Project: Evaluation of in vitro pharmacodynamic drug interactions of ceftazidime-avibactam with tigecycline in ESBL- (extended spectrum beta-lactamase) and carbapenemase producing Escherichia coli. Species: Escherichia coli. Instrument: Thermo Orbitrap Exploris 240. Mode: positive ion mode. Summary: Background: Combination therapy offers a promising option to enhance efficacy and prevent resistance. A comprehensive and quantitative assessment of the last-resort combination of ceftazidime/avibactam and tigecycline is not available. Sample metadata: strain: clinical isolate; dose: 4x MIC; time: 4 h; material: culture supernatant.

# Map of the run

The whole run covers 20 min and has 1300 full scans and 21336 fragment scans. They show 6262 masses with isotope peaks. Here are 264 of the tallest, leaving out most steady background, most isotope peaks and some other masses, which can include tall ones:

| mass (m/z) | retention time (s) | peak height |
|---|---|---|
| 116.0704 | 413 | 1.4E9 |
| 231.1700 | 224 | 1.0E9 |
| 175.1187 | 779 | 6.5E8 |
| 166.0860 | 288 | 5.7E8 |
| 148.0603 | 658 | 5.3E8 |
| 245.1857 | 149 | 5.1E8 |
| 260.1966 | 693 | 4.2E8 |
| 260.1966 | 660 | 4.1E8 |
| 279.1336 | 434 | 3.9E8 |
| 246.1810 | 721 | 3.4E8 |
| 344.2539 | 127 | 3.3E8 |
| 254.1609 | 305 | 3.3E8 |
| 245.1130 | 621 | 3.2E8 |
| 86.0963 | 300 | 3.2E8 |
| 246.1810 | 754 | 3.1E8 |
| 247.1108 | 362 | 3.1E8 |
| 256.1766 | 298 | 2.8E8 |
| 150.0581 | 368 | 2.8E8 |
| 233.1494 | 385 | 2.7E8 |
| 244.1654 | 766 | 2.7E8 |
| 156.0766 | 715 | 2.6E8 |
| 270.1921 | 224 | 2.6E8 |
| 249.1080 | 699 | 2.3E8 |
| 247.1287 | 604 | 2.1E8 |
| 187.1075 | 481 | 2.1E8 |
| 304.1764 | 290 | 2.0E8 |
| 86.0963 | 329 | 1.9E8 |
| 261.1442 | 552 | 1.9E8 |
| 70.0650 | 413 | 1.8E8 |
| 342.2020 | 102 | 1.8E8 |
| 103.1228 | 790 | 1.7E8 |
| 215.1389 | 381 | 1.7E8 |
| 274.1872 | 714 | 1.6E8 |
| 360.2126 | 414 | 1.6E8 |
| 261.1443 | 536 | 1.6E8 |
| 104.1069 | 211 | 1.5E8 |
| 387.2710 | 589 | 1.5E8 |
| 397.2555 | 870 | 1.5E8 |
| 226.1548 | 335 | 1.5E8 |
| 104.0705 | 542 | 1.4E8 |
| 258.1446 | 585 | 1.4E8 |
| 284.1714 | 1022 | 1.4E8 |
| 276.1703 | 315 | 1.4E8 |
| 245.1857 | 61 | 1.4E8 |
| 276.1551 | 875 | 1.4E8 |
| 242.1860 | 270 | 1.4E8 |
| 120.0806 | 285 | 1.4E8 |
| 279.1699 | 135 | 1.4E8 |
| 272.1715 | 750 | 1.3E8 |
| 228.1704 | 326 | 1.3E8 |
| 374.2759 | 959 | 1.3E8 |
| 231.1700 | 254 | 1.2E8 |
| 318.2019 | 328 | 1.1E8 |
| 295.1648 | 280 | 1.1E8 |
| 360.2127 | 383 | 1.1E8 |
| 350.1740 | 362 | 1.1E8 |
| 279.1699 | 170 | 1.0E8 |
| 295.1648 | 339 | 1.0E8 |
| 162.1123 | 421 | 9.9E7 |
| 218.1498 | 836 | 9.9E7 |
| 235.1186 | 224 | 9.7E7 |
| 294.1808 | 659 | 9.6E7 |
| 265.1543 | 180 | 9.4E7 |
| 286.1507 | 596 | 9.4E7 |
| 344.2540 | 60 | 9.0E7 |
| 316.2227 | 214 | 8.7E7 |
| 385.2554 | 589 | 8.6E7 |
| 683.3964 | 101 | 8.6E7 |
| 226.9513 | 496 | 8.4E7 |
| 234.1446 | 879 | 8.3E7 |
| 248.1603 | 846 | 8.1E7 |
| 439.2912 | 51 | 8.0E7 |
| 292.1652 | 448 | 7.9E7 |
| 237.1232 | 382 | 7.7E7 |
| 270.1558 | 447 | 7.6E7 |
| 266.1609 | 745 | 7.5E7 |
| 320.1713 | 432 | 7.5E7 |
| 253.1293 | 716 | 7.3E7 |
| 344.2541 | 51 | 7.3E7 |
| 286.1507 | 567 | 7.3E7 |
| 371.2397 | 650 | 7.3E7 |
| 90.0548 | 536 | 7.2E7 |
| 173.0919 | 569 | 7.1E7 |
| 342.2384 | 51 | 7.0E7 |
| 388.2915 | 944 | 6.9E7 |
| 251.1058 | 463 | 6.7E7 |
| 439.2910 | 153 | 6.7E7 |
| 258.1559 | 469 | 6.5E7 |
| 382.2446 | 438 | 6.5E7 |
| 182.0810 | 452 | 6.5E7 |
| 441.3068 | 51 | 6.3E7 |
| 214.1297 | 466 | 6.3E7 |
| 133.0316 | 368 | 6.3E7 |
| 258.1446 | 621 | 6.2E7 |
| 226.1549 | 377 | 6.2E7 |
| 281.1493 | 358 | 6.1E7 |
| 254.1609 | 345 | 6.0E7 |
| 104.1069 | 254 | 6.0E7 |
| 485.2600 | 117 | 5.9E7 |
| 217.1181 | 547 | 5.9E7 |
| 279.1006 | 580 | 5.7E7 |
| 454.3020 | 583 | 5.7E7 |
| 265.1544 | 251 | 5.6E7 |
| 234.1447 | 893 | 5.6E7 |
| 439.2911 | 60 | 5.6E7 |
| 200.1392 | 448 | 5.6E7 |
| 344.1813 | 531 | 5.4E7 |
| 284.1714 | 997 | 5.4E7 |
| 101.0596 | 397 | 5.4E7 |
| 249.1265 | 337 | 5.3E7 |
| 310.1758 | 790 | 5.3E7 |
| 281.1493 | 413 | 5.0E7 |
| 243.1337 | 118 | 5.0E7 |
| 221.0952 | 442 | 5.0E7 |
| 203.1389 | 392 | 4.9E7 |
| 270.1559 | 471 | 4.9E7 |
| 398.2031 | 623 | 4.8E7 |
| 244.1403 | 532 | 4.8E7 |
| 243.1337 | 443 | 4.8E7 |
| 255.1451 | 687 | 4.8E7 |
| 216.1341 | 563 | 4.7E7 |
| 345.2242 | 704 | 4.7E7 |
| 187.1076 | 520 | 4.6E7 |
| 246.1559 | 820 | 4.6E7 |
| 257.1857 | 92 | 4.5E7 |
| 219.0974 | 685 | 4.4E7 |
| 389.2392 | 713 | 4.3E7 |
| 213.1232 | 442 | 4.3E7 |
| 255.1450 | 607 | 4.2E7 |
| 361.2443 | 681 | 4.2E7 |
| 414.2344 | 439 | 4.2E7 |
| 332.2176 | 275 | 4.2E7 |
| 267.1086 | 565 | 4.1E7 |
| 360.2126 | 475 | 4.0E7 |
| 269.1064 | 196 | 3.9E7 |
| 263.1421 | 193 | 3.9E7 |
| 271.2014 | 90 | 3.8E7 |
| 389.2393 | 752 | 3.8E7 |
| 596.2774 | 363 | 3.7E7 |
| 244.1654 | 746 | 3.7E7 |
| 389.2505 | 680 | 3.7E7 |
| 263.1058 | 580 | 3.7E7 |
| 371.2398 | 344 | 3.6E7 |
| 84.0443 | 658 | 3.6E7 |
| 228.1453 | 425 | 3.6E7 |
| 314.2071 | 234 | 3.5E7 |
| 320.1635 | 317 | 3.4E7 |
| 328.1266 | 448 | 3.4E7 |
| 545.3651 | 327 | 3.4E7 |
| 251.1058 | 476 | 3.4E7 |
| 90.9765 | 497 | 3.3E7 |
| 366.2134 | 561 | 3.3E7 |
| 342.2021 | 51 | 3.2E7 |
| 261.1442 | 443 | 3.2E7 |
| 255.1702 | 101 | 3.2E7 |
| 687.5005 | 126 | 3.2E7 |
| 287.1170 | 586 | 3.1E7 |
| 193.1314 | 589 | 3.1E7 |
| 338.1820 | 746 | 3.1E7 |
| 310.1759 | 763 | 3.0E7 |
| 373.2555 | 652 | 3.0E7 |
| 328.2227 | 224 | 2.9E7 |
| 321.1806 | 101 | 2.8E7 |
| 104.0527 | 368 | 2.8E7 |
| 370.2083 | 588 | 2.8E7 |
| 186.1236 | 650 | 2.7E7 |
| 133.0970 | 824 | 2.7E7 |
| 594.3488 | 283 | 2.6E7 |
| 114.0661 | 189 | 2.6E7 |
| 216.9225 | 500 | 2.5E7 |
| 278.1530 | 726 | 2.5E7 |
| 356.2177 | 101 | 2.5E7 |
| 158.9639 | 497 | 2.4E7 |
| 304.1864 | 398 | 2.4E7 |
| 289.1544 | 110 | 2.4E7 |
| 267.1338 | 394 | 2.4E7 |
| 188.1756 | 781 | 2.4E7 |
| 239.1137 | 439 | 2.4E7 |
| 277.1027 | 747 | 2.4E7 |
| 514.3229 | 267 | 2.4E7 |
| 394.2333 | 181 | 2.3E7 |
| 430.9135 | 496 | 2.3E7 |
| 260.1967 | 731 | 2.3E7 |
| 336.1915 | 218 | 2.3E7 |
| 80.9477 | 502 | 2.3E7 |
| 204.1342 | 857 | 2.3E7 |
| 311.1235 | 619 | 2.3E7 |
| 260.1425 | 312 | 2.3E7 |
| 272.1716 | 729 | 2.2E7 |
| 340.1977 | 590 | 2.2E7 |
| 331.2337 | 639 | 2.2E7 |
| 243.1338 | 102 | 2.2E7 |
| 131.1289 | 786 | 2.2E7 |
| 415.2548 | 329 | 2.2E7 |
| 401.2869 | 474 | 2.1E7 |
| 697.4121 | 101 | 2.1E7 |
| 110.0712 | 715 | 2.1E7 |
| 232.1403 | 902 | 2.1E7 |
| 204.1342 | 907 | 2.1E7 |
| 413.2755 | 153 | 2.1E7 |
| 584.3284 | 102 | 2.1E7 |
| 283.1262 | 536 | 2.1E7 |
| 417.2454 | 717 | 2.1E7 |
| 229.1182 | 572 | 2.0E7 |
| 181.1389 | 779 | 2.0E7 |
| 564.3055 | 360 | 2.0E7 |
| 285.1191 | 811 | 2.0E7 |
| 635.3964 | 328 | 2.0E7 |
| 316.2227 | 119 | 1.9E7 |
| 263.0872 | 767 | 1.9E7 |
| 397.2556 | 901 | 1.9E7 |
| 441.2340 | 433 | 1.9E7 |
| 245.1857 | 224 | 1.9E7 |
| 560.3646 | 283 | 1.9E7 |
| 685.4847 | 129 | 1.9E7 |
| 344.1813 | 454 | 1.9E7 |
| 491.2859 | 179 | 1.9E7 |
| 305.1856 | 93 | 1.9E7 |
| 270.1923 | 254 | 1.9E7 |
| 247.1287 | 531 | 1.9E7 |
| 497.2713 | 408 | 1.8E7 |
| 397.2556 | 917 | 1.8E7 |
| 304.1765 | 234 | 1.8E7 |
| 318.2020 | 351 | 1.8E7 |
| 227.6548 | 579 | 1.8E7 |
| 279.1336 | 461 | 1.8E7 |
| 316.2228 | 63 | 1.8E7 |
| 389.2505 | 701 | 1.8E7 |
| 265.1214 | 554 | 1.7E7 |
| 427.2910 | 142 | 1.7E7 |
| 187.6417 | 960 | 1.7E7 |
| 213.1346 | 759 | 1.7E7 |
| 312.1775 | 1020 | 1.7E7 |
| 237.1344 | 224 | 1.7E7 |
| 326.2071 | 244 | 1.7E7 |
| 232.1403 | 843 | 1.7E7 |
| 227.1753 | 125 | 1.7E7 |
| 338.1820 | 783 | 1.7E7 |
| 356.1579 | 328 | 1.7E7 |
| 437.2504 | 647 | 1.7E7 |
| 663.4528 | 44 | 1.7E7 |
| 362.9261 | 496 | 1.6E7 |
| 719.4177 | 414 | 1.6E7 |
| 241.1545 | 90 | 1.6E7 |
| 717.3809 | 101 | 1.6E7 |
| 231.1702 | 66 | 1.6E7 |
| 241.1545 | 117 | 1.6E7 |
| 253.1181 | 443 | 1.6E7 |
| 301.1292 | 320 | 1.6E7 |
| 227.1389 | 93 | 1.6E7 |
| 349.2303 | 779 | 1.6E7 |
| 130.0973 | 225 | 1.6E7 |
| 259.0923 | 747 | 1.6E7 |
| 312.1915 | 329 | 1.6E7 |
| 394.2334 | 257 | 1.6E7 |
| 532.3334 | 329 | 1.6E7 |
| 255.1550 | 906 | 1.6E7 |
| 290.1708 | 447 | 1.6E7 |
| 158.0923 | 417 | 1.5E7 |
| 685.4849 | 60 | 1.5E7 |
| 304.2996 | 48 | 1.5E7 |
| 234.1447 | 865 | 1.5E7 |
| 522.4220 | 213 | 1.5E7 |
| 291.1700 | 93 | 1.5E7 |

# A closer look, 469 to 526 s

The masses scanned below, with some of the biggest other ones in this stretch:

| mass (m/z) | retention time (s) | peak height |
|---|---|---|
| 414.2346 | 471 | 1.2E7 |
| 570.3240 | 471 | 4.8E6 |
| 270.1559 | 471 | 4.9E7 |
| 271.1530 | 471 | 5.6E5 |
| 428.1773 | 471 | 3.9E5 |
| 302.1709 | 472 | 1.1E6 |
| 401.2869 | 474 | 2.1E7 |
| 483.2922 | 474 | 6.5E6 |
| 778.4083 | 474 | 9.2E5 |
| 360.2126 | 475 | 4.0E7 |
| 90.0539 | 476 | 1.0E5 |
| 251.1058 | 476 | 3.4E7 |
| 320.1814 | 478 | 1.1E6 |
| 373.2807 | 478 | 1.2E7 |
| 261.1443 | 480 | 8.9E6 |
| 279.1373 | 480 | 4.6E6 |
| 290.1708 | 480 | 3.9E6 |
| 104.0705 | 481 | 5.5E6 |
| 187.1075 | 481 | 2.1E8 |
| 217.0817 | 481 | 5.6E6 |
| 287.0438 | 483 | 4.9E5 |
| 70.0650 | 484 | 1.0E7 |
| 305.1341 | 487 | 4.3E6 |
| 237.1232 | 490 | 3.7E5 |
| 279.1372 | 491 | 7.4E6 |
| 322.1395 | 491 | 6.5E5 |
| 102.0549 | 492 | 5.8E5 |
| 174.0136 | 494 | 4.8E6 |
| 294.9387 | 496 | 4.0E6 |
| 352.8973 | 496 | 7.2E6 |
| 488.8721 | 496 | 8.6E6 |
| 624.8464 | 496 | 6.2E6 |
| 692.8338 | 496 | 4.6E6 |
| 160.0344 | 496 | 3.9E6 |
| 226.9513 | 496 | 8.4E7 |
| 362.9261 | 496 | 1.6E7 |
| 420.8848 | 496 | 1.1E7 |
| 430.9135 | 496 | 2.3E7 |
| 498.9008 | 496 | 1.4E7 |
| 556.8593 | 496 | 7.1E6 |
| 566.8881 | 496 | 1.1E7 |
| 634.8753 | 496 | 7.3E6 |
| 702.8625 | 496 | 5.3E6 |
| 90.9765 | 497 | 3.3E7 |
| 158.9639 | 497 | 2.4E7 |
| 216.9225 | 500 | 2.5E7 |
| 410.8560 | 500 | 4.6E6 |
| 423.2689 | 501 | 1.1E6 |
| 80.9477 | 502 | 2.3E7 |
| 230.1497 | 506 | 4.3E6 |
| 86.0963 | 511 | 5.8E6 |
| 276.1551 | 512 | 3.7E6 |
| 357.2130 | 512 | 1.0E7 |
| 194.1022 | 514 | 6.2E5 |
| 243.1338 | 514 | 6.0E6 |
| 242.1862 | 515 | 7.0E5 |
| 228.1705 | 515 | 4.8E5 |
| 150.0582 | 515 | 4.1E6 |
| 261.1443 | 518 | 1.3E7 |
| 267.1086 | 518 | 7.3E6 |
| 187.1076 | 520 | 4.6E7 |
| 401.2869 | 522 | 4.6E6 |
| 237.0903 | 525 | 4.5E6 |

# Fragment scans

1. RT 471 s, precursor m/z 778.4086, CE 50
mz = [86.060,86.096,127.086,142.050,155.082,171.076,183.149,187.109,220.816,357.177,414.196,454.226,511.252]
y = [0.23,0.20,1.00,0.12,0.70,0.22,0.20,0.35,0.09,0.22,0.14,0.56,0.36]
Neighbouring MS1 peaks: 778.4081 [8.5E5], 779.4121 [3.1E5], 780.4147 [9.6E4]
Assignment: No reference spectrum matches. No formula scored well. Low-mass fragments fit 171.076 C7H11N2O3+, 127.086 C6H11N2O+, 86.096 C5H12N+, 86.060 C4H8NO+. Often a marker: 86.096 (leucine or isoleucine immonium); isomers are possible.

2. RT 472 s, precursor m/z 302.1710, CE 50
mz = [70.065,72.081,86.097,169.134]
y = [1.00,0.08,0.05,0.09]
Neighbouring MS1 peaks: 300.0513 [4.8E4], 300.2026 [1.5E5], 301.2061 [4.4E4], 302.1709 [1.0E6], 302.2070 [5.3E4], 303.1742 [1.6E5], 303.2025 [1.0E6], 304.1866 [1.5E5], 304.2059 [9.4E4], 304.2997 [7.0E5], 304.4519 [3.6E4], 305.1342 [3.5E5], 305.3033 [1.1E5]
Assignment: Tentatively Ser-Pro-Val, CC(C)C(NC(=O)C1CCCN1C(=O)C(N)CO)C(=O)O or a related isomer (C13H23N3O5, [M+H]+). Class: Carboxylic acids and derivatives.
Fragment ions: m/z 169.134 C9H17N2O+; m/z 86.097 C5H12N+; m/z 72.081 C4H10N+; m/z 70.065 C4H8N+

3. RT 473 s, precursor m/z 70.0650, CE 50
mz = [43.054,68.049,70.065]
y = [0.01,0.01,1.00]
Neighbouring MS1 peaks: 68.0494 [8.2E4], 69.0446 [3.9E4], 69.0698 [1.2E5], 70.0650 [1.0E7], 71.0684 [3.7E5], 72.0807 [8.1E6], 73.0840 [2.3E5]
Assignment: Ion formula C4H8N+; adduct and structure open. Possibly formed in the source.
Fragment ions: m/z 70.065 precursor; m/z 43.054 C3H7+

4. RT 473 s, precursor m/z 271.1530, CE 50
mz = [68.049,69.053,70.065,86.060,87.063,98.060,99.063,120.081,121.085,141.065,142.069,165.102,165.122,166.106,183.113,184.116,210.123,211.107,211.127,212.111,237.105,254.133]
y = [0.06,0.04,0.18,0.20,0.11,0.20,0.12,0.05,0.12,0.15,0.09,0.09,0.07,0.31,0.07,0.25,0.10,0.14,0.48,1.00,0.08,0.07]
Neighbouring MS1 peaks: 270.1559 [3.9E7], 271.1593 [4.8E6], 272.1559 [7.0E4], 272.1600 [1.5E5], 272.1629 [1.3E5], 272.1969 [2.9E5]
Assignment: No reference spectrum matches. No formula scored well. Low-mass fragments fit 165.102 C9H13N2O+, 98.060 C5H8NO+, 86.060 C4H8NO+, 70.065 C4H8N+, 68.049 C4H6N+. Often a marker: 70.065 (proline immonium); isomers are possible. The spectrum may be mixed.

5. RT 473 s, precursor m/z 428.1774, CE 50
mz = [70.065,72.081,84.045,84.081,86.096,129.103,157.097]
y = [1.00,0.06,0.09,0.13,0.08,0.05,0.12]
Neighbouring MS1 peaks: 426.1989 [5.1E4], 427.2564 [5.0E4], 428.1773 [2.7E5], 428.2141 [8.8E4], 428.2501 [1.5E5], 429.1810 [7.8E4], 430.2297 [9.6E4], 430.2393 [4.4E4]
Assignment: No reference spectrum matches. Ranked ion formulas (unconfirmed): C17H26N5O8+, score 0.43. Low-mass fragments fit 157.097 C7H13N2O2+, 86.096 C5H12N+, 84.081 C5H10N+, 84.045 C4H6NO+, 72.081 C4H10N+, 70.065 C4H8N+. Often a marker: 70.065 (proline immonium); isomers are possible.

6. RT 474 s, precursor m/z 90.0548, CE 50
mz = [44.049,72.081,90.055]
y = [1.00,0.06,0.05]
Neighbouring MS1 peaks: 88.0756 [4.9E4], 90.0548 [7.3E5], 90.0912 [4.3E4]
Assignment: Tentatively Alanine, CC(N)C(=O)O (C3H7NO2, [M+H]+). Class: Carboxylic acids and derivatives.
Structure candidates for C3H7NO2 [M+H]+, most likely first: Alanine, CC(N)C(=O)O, p=0.51; Sarcosine, CNCC(=O)O, p=0.13; not listed, p=0.36
Fragment ions: m/z 90.055 precursor; m/z 44.049 C2H6N+

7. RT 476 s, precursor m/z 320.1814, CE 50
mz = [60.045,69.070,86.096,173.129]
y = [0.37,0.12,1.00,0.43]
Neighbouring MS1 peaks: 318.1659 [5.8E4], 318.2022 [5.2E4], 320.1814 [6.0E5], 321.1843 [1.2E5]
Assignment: Likely formula C13H25N3O6 ([M+H]+, ion C13H26N3O6+).
Structure candidates for C13H25N3O6 [M+H]+, most likely first: Ser-Leu-Thr, CC(C)CC(NC(=O)C(N)CO)C(=O)NC(C(=O)O)C(C)O, p=0.13; Ser-Ile-Thr, CCC(C)C(NC(=O)C(N)CO)C(=O)NC(C(=O)O)C(C)O, p=0.11; not listed, p=0.76
Fragment ions: m/z 173.129 C8H17N2O2+; m/z 86.096 C5H12N+; m/z 69.070 C5H9+; m/z 60.045 C2H6NO+

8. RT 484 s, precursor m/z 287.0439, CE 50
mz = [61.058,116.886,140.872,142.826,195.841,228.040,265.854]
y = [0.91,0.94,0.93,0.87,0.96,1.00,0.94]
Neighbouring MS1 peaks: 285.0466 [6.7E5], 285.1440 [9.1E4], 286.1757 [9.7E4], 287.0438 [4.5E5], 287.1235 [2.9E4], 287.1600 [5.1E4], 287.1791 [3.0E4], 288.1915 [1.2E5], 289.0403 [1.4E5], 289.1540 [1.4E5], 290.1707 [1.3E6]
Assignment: Reads as inorganic or metal-containing ion.

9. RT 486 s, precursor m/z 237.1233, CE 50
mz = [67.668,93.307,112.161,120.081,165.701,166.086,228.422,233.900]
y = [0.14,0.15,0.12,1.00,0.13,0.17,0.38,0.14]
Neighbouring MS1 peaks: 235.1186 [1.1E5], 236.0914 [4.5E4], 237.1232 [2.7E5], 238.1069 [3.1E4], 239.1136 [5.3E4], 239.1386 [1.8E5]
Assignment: Tentatively Ala-phe, CC(N)C(=O)NC(Cc1ccccc1)C(=O)O or a related isomer (C12H16N2O3, [M+H]+).
Fragment ions: m/z 166.086 C9H12NO2+; m/z 120.081 C8H10N+

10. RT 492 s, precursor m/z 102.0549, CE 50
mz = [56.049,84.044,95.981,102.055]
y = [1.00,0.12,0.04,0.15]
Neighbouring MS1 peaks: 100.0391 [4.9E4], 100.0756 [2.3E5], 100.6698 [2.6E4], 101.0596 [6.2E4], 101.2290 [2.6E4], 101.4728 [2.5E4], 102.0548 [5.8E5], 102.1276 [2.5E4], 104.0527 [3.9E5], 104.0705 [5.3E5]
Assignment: Ion formula C4H8NO2+; adduct and structure open. Possibly formed in the source.
Fragment ions: m/z 102.055 precursor; m/z 84.044 C4H6NO+; m/z 56.049 C3H6N+

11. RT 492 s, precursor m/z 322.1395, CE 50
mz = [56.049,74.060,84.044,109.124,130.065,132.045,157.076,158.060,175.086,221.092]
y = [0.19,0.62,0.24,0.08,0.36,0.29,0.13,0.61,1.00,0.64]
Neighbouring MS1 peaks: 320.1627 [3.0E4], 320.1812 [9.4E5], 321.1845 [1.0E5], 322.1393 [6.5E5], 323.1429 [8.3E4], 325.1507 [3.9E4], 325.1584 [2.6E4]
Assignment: Likely formula C15H19N3O5 ([M+H]+, ion C15H20N3O5+).
Structure candidates for C15H19N3O5 [M+H]+, most likely first: CC(O)C(N)C(=O)NC(CC1C(=O)Nc2ccccc21)C(=O)O (in silico), p=0.11; CC(O)C(NC(=O)C(N)CC1C(=O)Nc2ccccc21)C(=O)O (in silico), p=0.08; not listed, p=0.81
Fragment ions: m/z 221.092 C11H13N2O3+; m/z 175.086 C10H11N2O+; m/z 158.060 C10H8NO+; m/z 157.076 C10H9N2+; m/z 132.045 C8H6NO+; m/z 130.065 C9H8N+; m/z 84.044 C4H6NO+; m/z 74.060 C3H8NO+; m/z 56.049 C3H6N+

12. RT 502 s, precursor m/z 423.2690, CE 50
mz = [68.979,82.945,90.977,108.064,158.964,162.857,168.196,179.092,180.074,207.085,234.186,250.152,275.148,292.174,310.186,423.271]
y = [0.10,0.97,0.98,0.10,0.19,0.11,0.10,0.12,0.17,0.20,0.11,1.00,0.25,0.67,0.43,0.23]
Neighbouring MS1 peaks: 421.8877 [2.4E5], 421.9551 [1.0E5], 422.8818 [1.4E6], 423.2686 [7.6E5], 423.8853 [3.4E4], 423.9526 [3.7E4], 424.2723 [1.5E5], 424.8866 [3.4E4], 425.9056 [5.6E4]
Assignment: Likely formula C18H36N6O4 ([M+Na]+, ion C18H36N6NaO4+). Class: Polypeptides.
Fragment ions: m/z 423.271 precursor; m/z 292.174 C12H23N5NaO2+; m/z 275.148 C12H20N4NaO2+; m/z 250.152 C11H21N3NaO2+; m/z 207.085 C7H12N4NaO2+; m/z 180.074 C6H11N3NaO2+

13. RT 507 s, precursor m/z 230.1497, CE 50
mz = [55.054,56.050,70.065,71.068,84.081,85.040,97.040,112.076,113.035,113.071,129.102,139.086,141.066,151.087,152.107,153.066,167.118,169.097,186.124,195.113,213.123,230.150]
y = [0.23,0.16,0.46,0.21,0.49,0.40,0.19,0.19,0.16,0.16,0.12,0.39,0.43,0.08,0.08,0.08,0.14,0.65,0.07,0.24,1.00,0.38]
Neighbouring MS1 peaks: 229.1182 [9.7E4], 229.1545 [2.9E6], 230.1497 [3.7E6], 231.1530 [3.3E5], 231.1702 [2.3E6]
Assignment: Likely formula C10H19N3O3 ([M+H]+, ion C10H20N3O3+).
Structure candidates for C10H19N3O3 [M+H]+, most likely first: CC(O)C1NC(=O)C(CCCCN)NC1=O (in silico), p=0.13; not listed, p=0.87
Fragment ions: m/z 230.150 precursor; m/z 213.123 C10H17N2O3+; m/z 195.113 C10H15N2O2+; m/z 186.124 C8H16N3O2+; m/z 169.097 C8H13N2O2+; m/z 167.118 C9H15N2O+; m/z 153.066 C7H9N2O2+; m/z 152.107 C9H14NO+; m/z 151.087 C8H11N2O+; m/z 141.066 C6H9N2O2+; m/z 139.086 C7H11N2O+; m/z 129.102 C6H13N2O+; m/z 113.071 C5H9N2O+; m/z 113.035 C4H5N2O2+; m/z 112.076 C6H10NO+; m/z 97.040 C4H5N2O+; m/z 85.040 C3H5N2O+; m/z 84.081 C5H10N+; m/z 70.065 C4H8N+; m/z 56.050 C3H6N+; m/z 55.054 C4H7+

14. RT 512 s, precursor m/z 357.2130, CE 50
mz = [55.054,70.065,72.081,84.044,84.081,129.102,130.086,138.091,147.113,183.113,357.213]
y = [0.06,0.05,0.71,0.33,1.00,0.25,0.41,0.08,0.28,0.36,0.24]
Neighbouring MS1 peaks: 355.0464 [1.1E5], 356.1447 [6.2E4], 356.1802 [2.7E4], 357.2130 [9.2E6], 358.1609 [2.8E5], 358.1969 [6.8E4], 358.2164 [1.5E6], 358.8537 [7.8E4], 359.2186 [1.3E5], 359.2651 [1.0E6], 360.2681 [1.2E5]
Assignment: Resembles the [M+H]+ spectrum of PyroGlu-Pro-Lys (NCCCCC(NC(=O)C1CCCN1C(=O)C1CCC(=O)N1)C(=O)O, m/z 355.1976); the precursor differs by +H2. Likely C16H28N4O5, observed as [M+H]+. Likely change: two more hydrogens (a reduced form). The link is tentative.
Fragment ions: m/z 357.213 precursor; m/z 183.113 C9H15N2O2+; m/z 147.113 C6H15N2O2+; m/z 130.086 C6H12NO2+; m/z 129.102 C6H13N2O+; m/z 84.081 C5H10N+; m/z 84.044 C4H6NO+; m/z 72.081 C4H10N+; m/z 70.065 C4H8N+

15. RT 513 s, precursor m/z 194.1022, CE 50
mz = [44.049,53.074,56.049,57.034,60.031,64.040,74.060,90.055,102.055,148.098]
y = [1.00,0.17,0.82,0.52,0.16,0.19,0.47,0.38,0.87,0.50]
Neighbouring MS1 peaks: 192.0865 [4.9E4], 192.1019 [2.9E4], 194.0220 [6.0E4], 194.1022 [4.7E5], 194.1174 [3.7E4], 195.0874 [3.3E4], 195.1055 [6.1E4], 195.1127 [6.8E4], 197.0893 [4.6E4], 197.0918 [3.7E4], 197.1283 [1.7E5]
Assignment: Likely formula C7H15NO5 ([M+H]+, ion C7H16NO5+).
Structure candidates for C7H15NO5 [M+H]+, most likely first: CC(NCC(O)C(O)CO)C(=O)O, p=0.32; CC(NC(CO)(CO)CO)C(=O)O, p=0.16; CC(O)C(=O)NC(CO)(CO)CO, p=0.04; not listed, p=0.48
Fragment ions: m/z 148.098 C6H14NO3+; m/z 102.055 C4H8NO2+; m/z 90.055 C3H8NO2+; m/z 74.060 C3H8NO+; m/z 57.034 C3H5O+; m/z 56.049 C3H6N+; m/z 44.049 C2H6N+

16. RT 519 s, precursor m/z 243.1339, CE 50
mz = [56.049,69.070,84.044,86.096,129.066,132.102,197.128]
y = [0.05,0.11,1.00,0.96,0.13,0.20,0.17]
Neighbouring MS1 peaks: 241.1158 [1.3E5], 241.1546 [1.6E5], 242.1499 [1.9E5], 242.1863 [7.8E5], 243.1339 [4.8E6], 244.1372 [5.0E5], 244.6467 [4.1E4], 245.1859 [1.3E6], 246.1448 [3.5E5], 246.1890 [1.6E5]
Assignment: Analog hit: Pyroglutamylvaline | CC(C)C(NC(=O)C1CCC(=O)N1)C(=O)O | [M+H]+ | delta +14.0157 | +CH2. That gives C11H18N2O4 ([M+H]+). Likely change: one more CH2 (methylated form or homolog). The formula is firmer than the structure.
Fragment ions: m/z 197.128 C10H17N2O2+; m/z 132.102 C6H14NO2+; m/z 129.066 C5H9N2O2+; m/z 86.096 C5H12N+; m/z 84.044 C4H6NO+; m/z 69.070 C5H9+; m/z 56.049 C3H6N+

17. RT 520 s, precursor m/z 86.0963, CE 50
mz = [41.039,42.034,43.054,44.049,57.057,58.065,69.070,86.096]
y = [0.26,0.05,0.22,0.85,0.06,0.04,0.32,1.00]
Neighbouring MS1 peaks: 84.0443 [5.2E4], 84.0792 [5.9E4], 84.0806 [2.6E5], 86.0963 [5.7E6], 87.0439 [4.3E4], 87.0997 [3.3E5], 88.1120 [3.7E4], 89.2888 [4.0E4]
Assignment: Ion formula C5H12N+; adduct and structure open. Possibly formed in the source.
Fragment ions: m/z 86.096 precursor; m/z 69.070 C5H9+; m/z 58.065 C3H8N+; m/z 44.049 C2H6N+; m/z 43.054 C3H7+; m/z 42.034 C2H4N+; m/z 41.039 C3H5+

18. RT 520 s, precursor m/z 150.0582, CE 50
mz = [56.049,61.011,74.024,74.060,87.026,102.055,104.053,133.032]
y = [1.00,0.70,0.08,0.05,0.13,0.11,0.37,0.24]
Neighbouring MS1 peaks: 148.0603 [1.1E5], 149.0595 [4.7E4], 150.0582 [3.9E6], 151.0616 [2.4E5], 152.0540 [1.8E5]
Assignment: [M+H]+ of Methionine (C5H11NO2S); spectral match. CSCCC(N)C(=O)O.
Fragment ions: m/z 133.032 C5H9O2S+; m/z 104.053 C4H10NS+; m/z 102.055 C4H8NO2+; m/z 87.026 C4H7S+; m/z 74.060 C3H8NO+; m/z 74.024 C2H4NO2+; m/z 61.011 C2H5S+; m/z 56.049 C3H6N+

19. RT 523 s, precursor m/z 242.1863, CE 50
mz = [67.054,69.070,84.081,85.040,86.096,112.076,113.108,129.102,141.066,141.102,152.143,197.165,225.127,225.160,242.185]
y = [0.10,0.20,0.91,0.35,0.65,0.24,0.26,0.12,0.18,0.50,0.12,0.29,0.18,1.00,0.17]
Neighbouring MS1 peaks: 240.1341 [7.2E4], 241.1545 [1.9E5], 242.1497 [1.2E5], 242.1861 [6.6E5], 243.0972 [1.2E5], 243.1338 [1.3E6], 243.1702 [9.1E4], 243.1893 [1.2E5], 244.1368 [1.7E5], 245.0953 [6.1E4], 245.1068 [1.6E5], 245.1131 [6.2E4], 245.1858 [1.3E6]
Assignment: Likely formula C12H23N3O2 ([M+H]+, ion C12H24N3O2+).
Structure candidates for C12H23N3O2 [M+H]+, most likely first: 3-(4-aminobutyl)-6-(2-methylpropyl)piperazine-2,5-dione, CC(C)CC1NC(=O)C(CCCCN)NC1=O, p=0.34; 3-(4-aminobutyl)-6-[(2S)-butan-2-yl]piperazine-2,5-dione, CCC(C)C1NC(=O)C(CCCCN)NC1=O (in silico), p=0.12; not listed, p=0.54
Fragment ions: m/z 242.185 precursor; m/z 225.160 C12H21N2O2+; m/z 197.165 C11H21N2O+; m/z 152.143 C10H18N+; m/z 141.102 C7H13N2O+; m/z 141.066 C6H9N2O2+; m/z 129.102 C6H13N2O+; m/z 113.108 C6H13N2+; m/z 112.076 C6H10NO+; m/z 86.096 C5H12N+; m/z 85.040 C3H5N2O+; m/z 84.081 C5H10N+; m/z 69.070 C5H9+; m/z 67.054 C5H7+

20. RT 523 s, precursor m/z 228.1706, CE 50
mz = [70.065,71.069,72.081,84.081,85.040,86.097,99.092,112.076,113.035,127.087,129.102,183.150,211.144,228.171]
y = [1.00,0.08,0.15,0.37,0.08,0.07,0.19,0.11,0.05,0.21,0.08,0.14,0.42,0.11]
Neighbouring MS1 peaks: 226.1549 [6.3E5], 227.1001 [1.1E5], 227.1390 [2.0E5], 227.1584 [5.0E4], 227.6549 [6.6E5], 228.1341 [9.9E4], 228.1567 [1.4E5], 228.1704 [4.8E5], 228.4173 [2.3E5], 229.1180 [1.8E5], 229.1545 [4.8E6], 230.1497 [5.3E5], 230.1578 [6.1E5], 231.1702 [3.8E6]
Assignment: Ion formula C11H22N3O2+; adduct and structure open.
Fragment ions: m/z 228.171 precursor; m/z 211.144 C11H19N2O2+; m/z 183.150 C10H19N2O+; m/z 129.102 C6H13N2O+; m/z 127.087 C6H11N2O+; m/z 113.035 C4H5N2O2+; m/z 112.076 C6H10NO+; m/z 99.092 C5H11N2+; m/z 86.097 C5H12N+; m/z 85.040 C3H5N2O+; m/z 84.081 C5H10N+; m/z 72.081 C4H10N+; m/z 70.065 C4H8N+

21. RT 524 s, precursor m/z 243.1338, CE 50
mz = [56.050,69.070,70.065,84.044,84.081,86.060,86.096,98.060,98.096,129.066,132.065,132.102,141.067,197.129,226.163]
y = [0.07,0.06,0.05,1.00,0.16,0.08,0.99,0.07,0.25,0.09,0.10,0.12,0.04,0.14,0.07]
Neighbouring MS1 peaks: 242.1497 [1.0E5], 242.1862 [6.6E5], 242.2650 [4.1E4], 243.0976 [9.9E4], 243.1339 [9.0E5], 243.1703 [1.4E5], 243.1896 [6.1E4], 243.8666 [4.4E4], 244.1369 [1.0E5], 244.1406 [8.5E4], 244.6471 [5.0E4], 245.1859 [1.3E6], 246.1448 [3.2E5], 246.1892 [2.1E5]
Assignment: Ion formula C11H19N2O4+; adduct and structure open. Class: Carboxylic acids and derivatives.
Fragment ions: m/z 197.129 C10H17N2O2+; m/z 132.102 C6H14NO2+; m/z 132.065 C5H10NO3+; m/z 129.066 C5H9N2O2+; m/z 98.096 C6H12N+; m/z 98.060 C5H8NO+; m/z 86.096 C5H12N+; m/z 86.060 C4H8NO+; m/z 84.081 C5H10N+; m/z 84.044 C4H6NO+; m/z 70.065 C4H8N+; m/z 69.070 C5H9+; m/z 56.050 C3H6N+

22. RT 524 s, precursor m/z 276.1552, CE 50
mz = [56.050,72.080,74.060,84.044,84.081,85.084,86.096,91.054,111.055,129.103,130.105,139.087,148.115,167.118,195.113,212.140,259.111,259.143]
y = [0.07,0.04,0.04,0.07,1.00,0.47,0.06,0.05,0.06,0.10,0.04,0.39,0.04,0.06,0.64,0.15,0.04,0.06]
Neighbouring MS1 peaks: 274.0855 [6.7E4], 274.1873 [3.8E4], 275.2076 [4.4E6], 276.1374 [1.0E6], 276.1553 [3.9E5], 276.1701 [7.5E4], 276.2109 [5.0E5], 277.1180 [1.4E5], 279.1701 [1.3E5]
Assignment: Likely formula C11H21N3O5 ([M+H]+, ion C11H22N3O5+).
Fragment ions: m/z 212.140 C10H18N3O2+; m/z 195.113 C10H15N2O2+; m/z 167.118 C9H15N2O+; m/z 139.087 C7H11N2O+; m/z 129.103 C6H13N2O+; m/z 111.055 C5H7N2O+; m/z 91.054 C7H7+; m/z 86.096 C5H12N+; m/z 84.081 C5H10N+; m/z 84.044 C4H6NO+; m/z 74.060 C3H8NO+; m/z 72.080 C4H10N+; m/z 56.050 C3H6N+

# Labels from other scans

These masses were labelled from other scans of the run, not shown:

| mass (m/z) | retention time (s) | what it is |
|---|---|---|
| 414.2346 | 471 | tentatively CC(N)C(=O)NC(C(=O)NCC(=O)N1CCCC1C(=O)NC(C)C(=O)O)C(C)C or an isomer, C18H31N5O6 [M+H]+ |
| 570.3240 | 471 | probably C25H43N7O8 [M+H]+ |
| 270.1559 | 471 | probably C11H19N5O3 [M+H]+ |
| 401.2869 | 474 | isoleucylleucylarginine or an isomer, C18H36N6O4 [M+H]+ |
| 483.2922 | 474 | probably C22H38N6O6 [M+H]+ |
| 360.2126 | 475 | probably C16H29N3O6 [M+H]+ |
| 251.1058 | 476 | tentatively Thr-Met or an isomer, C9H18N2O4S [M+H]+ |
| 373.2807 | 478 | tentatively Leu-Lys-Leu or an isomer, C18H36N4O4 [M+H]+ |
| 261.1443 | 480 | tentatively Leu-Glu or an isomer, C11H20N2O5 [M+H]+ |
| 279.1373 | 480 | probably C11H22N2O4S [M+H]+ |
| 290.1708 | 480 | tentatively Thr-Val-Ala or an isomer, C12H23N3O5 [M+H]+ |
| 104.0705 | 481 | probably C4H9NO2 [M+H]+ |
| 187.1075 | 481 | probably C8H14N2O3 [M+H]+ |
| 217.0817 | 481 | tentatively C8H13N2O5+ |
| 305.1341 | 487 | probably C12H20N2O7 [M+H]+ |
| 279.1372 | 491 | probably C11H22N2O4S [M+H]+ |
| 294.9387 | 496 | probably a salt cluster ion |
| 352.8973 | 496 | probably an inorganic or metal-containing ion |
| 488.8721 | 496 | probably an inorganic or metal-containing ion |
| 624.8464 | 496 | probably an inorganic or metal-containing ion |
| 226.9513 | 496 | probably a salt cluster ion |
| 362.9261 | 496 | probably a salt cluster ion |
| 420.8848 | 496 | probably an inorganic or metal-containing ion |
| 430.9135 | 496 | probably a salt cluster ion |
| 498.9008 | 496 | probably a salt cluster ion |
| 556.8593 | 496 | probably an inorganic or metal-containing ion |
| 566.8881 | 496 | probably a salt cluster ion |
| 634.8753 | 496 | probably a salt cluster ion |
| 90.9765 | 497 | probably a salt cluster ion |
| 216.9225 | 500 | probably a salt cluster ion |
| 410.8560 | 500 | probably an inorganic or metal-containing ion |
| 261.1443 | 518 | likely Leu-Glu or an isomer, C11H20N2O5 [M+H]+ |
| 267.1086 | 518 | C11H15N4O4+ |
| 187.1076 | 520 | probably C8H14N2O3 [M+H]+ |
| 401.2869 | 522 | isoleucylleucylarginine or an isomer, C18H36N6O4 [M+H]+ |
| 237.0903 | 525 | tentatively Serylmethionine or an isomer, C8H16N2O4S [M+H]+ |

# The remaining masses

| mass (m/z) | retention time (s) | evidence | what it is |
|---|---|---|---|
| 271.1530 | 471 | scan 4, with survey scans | probably an isotope peak of 270.1559 |
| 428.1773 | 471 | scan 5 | unknown |
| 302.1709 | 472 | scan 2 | tentatively Ser-Pro-Val or an isomer, C13H23N3O5 [M+H]+ |
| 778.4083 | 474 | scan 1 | unknown |
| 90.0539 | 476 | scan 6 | tentatively Alanine, C3H7NO2 [M+H]+ |
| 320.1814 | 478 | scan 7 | probably C13H25N3O6 [M+H]+ |
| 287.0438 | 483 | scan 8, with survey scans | probably an isotope peak of 285.0468 |
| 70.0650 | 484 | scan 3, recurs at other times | C4H8N+ (perhaps background, or a peak's tail) |
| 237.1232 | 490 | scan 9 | tentatively Ala-phe or an isomer, C12H16N2O3 [M+H]+ |
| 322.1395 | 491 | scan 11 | probably C15H19N3O5 [M+H]+ |
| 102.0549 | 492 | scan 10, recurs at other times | C4H8NO2+ (perhaps background, or a peak's tail) |
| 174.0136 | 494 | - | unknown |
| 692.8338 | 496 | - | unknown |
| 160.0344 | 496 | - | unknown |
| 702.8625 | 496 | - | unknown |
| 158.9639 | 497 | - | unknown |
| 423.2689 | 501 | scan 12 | probably C18H36N6O4 [M+Na]+ |
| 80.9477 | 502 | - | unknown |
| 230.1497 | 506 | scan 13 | probably C10H19N3O3 [M+H]+ |
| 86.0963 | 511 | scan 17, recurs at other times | C5H12N+ (perhaps background, or a peak's tail) |
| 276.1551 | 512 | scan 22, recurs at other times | probably C11H21N3O5 [M+H]+ (perhaps background, or a peak's tail) |
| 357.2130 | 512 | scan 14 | probably C16H28N4O5 [M+H]+ |
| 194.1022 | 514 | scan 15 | probably C7H15NO5 [M+H]+ |
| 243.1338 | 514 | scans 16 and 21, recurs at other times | probably C11H18N2O4 [M+H]+ (perhaps background, or a peak's tail) |
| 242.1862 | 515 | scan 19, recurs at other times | probably C12H23N3O2 [M+H]+ (perhaps background, or a peak's tail) |
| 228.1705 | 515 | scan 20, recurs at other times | C11H22N3O2+ (perhaps background, or a peak's tail) |
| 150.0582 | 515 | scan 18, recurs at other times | putatively Methionine, C5H11NO2S [M+H]+ (perhaps background, or a peak's tail) |